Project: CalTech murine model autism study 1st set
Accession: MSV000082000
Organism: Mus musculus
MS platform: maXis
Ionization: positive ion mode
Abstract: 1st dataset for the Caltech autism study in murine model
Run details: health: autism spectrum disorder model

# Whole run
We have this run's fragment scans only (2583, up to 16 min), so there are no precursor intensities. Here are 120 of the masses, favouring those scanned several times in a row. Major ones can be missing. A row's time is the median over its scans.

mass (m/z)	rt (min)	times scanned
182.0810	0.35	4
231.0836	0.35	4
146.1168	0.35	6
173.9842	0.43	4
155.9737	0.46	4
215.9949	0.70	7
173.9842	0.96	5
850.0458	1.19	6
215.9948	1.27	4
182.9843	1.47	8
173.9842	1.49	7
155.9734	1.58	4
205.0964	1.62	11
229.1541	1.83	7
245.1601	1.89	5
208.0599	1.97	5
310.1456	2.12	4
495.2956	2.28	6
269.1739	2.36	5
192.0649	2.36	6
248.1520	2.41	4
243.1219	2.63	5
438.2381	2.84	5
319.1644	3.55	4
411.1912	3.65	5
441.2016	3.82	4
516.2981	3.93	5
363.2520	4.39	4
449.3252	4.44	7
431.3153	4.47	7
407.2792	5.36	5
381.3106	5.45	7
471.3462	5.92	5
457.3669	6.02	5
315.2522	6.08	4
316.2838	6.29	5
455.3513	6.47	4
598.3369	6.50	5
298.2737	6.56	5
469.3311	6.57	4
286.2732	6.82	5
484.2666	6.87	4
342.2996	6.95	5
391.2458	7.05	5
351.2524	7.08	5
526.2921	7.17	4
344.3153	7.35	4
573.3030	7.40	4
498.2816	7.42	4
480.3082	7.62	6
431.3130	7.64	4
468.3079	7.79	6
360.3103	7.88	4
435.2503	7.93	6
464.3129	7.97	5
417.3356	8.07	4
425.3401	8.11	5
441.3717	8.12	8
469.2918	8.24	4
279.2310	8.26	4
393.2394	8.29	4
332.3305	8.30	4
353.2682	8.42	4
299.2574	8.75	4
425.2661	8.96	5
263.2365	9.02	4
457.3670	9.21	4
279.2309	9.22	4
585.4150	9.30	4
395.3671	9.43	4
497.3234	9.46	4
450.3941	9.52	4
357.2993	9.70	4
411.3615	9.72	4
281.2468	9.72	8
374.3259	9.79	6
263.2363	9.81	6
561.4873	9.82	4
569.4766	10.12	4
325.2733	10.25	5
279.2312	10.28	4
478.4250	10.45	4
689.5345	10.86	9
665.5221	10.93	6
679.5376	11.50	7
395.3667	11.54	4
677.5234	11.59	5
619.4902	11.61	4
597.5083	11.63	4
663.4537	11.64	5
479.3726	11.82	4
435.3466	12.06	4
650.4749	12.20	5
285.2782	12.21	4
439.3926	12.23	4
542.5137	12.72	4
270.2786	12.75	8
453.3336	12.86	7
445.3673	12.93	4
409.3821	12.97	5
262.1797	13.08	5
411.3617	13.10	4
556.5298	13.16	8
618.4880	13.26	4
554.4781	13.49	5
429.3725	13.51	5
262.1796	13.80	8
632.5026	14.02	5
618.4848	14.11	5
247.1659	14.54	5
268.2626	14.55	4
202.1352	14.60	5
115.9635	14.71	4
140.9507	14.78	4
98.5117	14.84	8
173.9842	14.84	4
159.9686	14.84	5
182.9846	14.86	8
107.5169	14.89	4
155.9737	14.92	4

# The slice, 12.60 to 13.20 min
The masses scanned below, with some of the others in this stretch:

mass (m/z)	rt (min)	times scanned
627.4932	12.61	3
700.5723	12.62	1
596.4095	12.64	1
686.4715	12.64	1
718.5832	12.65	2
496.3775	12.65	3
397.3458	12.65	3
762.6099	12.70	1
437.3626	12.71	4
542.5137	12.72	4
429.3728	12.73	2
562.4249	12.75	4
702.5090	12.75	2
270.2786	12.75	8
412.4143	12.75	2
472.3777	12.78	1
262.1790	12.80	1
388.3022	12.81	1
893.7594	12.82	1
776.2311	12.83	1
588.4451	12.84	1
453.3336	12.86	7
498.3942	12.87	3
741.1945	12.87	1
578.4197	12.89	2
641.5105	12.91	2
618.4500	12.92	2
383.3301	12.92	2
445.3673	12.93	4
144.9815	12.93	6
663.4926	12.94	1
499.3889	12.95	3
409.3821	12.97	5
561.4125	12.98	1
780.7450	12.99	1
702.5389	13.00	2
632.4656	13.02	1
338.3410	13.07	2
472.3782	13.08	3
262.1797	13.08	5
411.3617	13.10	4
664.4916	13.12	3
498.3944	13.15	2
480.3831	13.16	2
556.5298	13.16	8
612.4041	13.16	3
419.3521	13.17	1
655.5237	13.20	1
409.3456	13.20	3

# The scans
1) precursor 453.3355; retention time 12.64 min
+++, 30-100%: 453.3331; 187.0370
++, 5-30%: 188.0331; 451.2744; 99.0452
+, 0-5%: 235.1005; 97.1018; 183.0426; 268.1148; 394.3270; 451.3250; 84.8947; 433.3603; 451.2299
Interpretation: Best ion formula, uncertain: C30H45O3+.

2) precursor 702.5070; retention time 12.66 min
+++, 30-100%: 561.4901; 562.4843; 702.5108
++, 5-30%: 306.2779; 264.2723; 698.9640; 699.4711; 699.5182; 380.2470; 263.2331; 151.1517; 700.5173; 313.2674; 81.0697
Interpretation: The ion is C38H73NO8P+.

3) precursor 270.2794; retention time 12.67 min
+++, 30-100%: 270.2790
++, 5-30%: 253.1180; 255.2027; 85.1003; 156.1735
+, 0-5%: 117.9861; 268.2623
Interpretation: Best ion formula, uncertain: C17H36NO+. This scan alone may not settle the call.

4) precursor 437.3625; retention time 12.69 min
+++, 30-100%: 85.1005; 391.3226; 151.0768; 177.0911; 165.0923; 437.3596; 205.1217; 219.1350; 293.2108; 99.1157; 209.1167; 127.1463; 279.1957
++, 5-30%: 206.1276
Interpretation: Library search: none. Formula: undetermined. By mass alone: 85.1005 C6H13+.

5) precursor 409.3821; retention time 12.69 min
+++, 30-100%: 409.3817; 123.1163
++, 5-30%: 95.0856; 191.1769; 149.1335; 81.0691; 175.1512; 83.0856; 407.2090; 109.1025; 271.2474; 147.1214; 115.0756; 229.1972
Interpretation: Best ion formula, uncertain: C30H49+.

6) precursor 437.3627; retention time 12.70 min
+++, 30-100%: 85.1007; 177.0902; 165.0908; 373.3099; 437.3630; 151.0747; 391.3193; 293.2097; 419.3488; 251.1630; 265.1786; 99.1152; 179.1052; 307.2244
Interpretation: Best ion formula, uncertain: C27H49O4+. Estimated probability 0.63.
Peaks:
- 437.3630 precursor
- 419.3488 C27H47O3+ loss of H2O
- 391.3193 C25H43O3+ loss of C2H6O
- 307.2244 C19H31O3+
- 293.2097 C18H29O3+
- 265.1786 C16H25O3+
- 251.1630 C15H23O3+
- 179.1052 C11H15O2+
- 177.0902 C11H13O2+
- 165.0908 C10H13O2+
- 151.0747 C9H11O2+
- 85.1007 C6H13+

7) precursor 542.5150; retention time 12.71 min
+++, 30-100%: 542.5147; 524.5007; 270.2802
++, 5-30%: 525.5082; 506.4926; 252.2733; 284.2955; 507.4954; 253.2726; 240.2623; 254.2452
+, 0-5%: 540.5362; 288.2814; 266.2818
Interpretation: Best ion formula, uncertain: C33H68NO4+. This scan alone may not settle the call. Estimated probability 0.84.
Peaks:
- 542.5147 precursor
- 524.5007 C33H66NO3+ loss of H2O
- 506.4926 C33H64NO2+ loss of 2 H2O

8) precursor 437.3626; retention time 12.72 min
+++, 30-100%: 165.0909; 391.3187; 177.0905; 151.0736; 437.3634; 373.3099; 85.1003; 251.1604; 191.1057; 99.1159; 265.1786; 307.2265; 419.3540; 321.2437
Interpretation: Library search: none. Formula: undetermined. By mass alone: 99.1159 C7H15+, 85.1003 C6H13+.

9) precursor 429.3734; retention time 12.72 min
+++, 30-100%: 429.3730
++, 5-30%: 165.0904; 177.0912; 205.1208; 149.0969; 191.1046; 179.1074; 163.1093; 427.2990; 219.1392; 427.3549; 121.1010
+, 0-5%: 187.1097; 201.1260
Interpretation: The ion is C29H49O2+. This scan alone may not settle the call.

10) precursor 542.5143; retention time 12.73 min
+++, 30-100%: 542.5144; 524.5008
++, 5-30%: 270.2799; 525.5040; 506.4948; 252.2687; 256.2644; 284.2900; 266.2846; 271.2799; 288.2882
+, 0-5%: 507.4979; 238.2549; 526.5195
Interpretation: The ion is C33H68NO4+. This scan alone may not settle the call.

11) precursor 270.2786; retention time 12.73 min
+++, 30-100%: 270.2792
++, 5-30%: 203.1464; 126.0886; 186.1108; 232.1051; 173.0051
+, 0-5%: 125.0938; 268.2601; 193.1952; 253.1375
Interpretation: Best ion formula, uncertain: C17H36NO+.

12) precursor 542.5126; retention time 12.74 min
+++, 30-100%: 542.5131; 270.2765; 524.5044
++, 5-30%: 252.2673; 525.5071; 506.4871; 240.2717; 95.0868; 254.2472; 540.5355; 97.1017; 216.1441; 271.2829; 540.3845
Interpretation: The ion is C33H68NO4+. This scan alone may not settle the call.

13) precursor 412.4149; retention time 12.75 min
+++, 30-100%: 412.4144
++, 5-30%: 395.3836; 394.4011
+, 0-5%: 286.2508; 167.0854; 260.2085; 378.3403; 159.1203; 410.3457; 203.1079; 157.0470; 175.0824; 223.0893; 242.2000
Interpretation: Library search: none. Formula: undetermined. By mass alone: 167.0854 C13H11+.

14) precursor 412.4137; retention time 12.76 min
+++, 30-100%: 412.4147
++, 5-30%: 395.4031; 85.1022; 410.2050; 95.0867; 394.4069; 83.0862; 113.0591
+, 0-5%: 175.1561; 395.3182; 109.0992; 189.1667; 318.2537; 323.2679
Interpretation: Best ion formula, uncertain: C26H54NO2+.

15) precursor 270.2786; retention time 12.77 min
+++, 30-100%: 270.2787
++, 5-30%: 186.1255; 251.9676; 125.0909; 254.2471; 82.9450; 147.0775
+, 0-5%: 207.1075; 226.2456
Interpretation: Best ion formula, uncertain: C17H36NO+.

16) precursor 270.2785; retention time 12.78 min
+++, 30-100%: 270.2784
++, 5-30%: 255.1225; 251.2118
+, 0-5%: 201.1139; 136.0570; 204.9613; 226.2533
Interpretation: Best ion formula, uncertain: C17H36NO+. This scan alone may not settle the call.

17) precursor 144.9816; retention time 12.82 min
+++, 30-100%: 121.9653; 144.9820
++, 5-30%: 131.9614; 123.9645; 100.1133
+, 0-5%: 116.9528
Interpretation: Likely inorganic or metal-containing ion. Estimated probability 0.80.

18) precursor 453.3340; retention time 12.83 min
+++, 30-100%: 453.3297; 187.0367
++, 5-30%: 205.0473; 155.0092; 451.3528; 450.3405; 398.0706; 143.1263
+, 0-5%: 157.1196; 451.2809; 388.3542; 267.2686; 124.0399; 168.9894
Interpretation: Best ion formula, uncertain: C28H46NaO3+. This ion alone may not settle the call. Estimated probability 0.57.
Peaks:
- 453.3297 precursor
- 187.0367 C9H8NaO3+

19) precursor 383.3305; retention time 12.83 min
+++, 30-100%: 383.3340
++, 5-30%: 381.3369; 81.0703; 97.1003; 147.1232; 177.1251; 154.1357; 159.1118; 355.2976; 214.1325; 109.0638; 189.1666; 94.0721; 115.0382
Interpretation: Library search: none. Formula: undetermined. Neutral losses: C2H4 to 355.2976. By mass alone: 159.1118 C7H15N2O2+, 147.1232 C5H15N4O+, 115.0382 C5H7O3+, 97.1003 C7H13+.

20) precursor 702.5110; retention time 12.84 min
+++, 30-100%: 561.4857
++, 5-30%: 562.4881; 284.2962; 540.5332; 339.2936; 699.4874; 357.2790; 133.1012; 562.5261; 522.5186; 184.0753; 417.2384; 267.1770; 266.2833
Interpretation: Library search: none. Formula: undetermined.

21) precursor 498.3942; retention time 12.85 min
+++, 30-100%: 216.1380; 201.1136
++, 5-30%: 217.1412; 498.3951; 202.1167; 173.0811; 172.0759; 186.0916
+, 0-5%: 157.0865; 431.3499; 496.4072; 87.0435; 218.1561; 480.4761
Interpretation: Best ion formula, uncertain: C32H52NO3+. This scan alone may not settle the call. Estimated probability 0.73.
Peaks:
- 498.3951 precursor
- 216.1380 C14H18NO+
- 201.1136 C13H15NO+•
- 172.0759 C11H10NO+

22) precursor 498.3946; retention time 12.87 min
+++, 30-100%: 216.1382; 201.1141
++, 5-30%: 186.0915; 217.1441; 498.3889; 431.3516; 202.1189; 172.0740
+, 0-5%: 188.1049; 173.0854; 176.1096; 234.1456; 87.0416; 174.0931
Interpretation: Best ion formula, uncertain: C32H52NO3+. This scan alone may not settle the call. Estimated probability 0.73.
Peaks:
- 498.3889 precursor
- 431.3516 C28H47O3+ loss of C4H5N
- 216.1382 C14H18NO+
- 201.1141 C13H15NO+•
- 186.0915 C12H12NO+
- 172.0740 C11H10NO+

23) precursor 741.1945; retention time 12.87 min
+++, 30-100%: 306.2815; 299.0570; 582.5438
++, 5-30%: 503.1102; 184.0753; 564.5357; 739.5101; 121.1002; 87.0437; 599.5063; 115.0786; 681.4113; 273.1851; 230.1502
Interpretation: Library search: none. Formula: undetermined. By mass alone: 121.1002 C9H13+, 87.0437 C4H7O2+.

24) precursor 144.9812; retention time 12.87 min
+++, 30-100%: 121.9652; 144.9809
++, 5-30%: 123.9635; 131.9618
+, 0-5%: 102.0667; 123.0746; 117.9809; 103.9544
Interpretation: Likely inorganic or metal-containing ion. Estimated probability 0.80.

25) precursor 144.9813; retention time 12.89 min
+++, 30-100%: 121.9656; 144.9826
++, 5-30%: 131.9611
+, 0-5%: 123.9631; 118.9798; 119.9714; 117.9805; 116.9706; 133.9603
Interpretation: Likely inorganic or metal-containing ion. Estimated probability 0.80.

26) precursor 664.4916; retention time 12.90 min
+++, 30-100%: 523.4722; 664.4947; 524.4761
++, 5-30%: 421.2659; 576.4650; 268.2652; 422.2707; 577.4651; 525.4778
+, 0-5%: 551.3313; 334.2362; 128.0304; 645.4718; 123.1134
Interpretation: Lipid: PE 30:0 (C35H70NO8P, [M+H]+).
Peaks:
- 664.4947 precursor
- 334.2362 C20H32NO3+

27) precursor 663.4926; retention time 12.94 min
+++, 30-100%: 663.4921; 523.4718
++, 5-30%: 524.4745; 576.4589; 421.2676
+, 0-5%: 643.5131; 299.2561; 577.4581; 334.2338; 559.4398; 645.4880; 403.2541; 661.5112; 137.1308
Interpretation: Best ion formula, uncertain: C36H72O8P+. This scan alone may not settle the call.

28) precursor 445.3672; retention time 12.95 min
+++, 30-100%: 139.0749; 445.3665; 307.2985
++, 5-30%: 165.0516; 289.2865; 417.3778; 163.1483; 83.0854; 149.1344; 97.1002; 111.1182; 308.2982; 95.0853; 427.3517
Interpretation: The ion is C29H49O3+. Estimated probability 0.91.
Peaks:
- 445.3665 precursor
- 307.2985 C21H39O+
- 163.1483 C12H19+
- 139.0749 C8H11O2+
- 97.1002 C7H13+
- 95.0853 C7H11+
- 83.0854 C6H11+

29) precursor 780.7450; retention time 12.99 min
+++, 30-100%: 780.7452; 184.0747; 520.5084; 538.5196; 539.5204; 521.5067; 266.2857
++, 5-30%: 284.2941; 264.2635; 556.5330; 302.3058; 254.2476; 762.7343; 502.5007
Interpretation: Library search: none. Formula: undetermined. Neutral losses: H2O to 762.7343.

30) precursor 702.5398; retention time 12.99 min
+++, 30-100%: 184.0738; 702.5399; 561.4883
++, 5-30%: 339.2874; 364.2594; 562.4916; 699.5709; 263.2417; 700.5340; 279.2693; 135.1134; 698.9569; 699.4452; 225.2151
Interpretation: The ion is best explained as C39H77NO7P+.
Peaks:
- 702.5399 precursor
- 562.4916 C32H69NO4P+
- 364.2594 C18H39NO4P+
- 339.2874 C21H39O3+

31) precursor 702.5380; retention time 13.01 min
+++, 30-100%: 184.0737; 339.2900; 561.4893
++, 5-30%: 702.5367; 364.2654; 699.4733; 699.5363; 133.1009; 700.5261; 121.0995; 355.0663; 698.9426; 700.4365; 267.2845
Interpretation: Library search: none. Formula: undetermined. By mass alone: 133.1009 C10H13+.

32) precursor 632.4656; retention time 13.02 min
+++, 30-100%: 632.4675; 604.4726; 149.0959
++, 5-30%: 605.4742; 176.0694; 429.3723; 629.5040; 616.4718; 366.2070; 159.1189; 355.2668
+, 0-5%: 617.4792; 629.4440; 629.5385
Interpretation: Best ion formula, uncertain: C41H62NO4+.

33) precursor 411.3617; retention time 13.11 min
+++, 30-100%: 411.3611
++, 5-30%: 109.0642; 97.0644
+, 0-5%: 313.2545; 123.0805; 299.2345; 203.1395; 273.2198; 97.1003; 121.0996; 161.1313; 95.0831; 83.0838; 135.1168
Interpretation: Likely formula C29H46O ([M+H]+, ion C29H47O+). Estimated probability 0.94. Likely class: Steroids and steroid derivatives.
Possible structures for C29H46O [M+H]+ (probability):
- Stigmasta-4,22-dien-3-one, CCC(C=CC(C)C1CCC2C3CCC4=CC(=O)CCC4(C)C3CCC12C)C(C)C, p=21%
- C=C(CCC(C)C1CCC2C3CCC4=CC(=O)CCC4(C)C3CCC12C)C(C)CC, p=3%
- not listed, p=76%
Peaks:
- 411.3611 precursor
- 273.2198 C19H29O+
- 161.1313 C12H17+
- 135.1168 C10H15+
- 123.0805 C8H11O+
- 109.0642 C7H9O+
- 97.1003 C7H13+
- 97.0644 C6H9O+

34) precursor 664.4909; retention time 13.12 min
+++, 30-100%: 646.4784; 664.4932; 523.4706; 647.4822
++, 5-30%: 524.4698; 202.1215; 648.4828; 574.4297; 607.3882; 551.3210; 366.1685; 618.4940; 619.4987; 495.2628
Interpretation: Lipid: PE 30:0 (C35H70NO8P, [M+H]+). Only the total of carbons and double bonds is known.
Peaks:
- 664.4932 precursor
- 646.4784 C35H69NO7P+ loss of H2O
- 523.4706 C33H63O4+
- 202.1215 C13H16NO+

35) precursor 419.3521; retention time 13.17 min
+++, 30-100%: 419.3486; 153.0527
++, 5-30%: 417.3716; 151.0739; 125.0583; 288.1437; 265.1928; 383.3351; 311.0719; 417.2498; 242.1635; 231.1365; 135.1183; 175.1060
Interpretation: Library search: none. Formula: undetermined.

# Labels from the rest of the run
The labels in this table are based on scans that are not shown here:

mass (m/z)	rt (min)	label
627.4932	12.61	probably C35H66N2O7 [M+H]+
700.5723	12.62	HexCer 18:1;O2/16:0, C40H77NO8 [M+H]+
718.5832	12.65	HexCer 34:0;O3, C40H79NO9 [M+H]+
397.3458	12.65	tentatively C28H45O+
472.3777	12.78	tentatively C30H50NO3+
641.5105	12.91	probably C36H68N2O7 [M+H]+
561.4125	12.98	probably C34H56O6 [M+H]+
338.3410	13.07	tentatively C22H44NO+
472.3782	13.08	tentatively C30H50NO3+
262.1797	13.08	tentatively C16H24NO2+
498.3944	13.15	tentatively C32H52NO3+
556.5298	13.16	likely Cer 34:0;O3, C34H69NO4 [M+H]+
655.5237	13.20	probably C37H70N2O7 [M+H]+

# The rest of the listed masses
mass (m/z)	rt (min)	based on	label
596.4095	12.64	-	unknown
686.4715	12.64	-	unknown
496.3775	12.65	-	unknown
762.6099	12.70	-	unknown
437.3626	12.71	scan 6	tentatively C27H49O4+
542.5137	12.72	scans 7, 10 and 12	tentatively C33H68NO4+
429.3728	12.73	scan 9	probably C29H49O2+
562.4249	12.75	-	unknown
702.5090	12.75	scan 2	probably C38H73NO8P+
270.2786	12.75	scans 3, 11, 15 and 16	tentatively C17H36NO+
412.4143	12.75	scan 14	tentatively C26H54NO2+
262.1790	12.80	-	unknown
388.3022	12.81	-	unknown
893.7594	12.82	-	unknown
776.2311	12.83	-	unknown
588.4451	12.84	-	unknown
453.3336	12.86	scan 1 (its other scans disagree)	tentatively C30H45O3+
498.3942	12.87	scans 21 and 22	tentatively C32H52NO3+
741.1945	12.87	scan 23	unknown
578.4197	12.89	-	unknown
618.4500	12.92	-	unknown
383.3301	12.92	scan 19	unknown
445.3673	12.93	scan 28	C29H49O3+
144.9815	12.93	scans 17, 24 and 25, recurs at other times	probably an inorganic or metal-containing ion (perhaps background, or a peak's tail)
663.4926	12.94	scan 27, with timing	tentatively C36H72O8P+, though it may just be [M+Na]+ of the molecule that gives 641.5105 (C36H68N2O7)
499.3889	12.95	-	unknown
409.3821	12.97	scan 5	tentatively C30H49+
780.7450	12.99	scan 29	unknown
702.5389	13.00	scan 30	C39H77NO7P+
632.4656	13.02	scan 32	tentatively C41H62NO4+
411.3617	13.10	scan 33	probably C29H46O [M+H]+
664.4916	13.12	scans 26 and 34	PE 30:0, C35H70NO8P [M+H]+
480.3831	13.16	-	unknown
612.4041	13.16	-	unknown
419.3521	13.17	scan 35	unknown
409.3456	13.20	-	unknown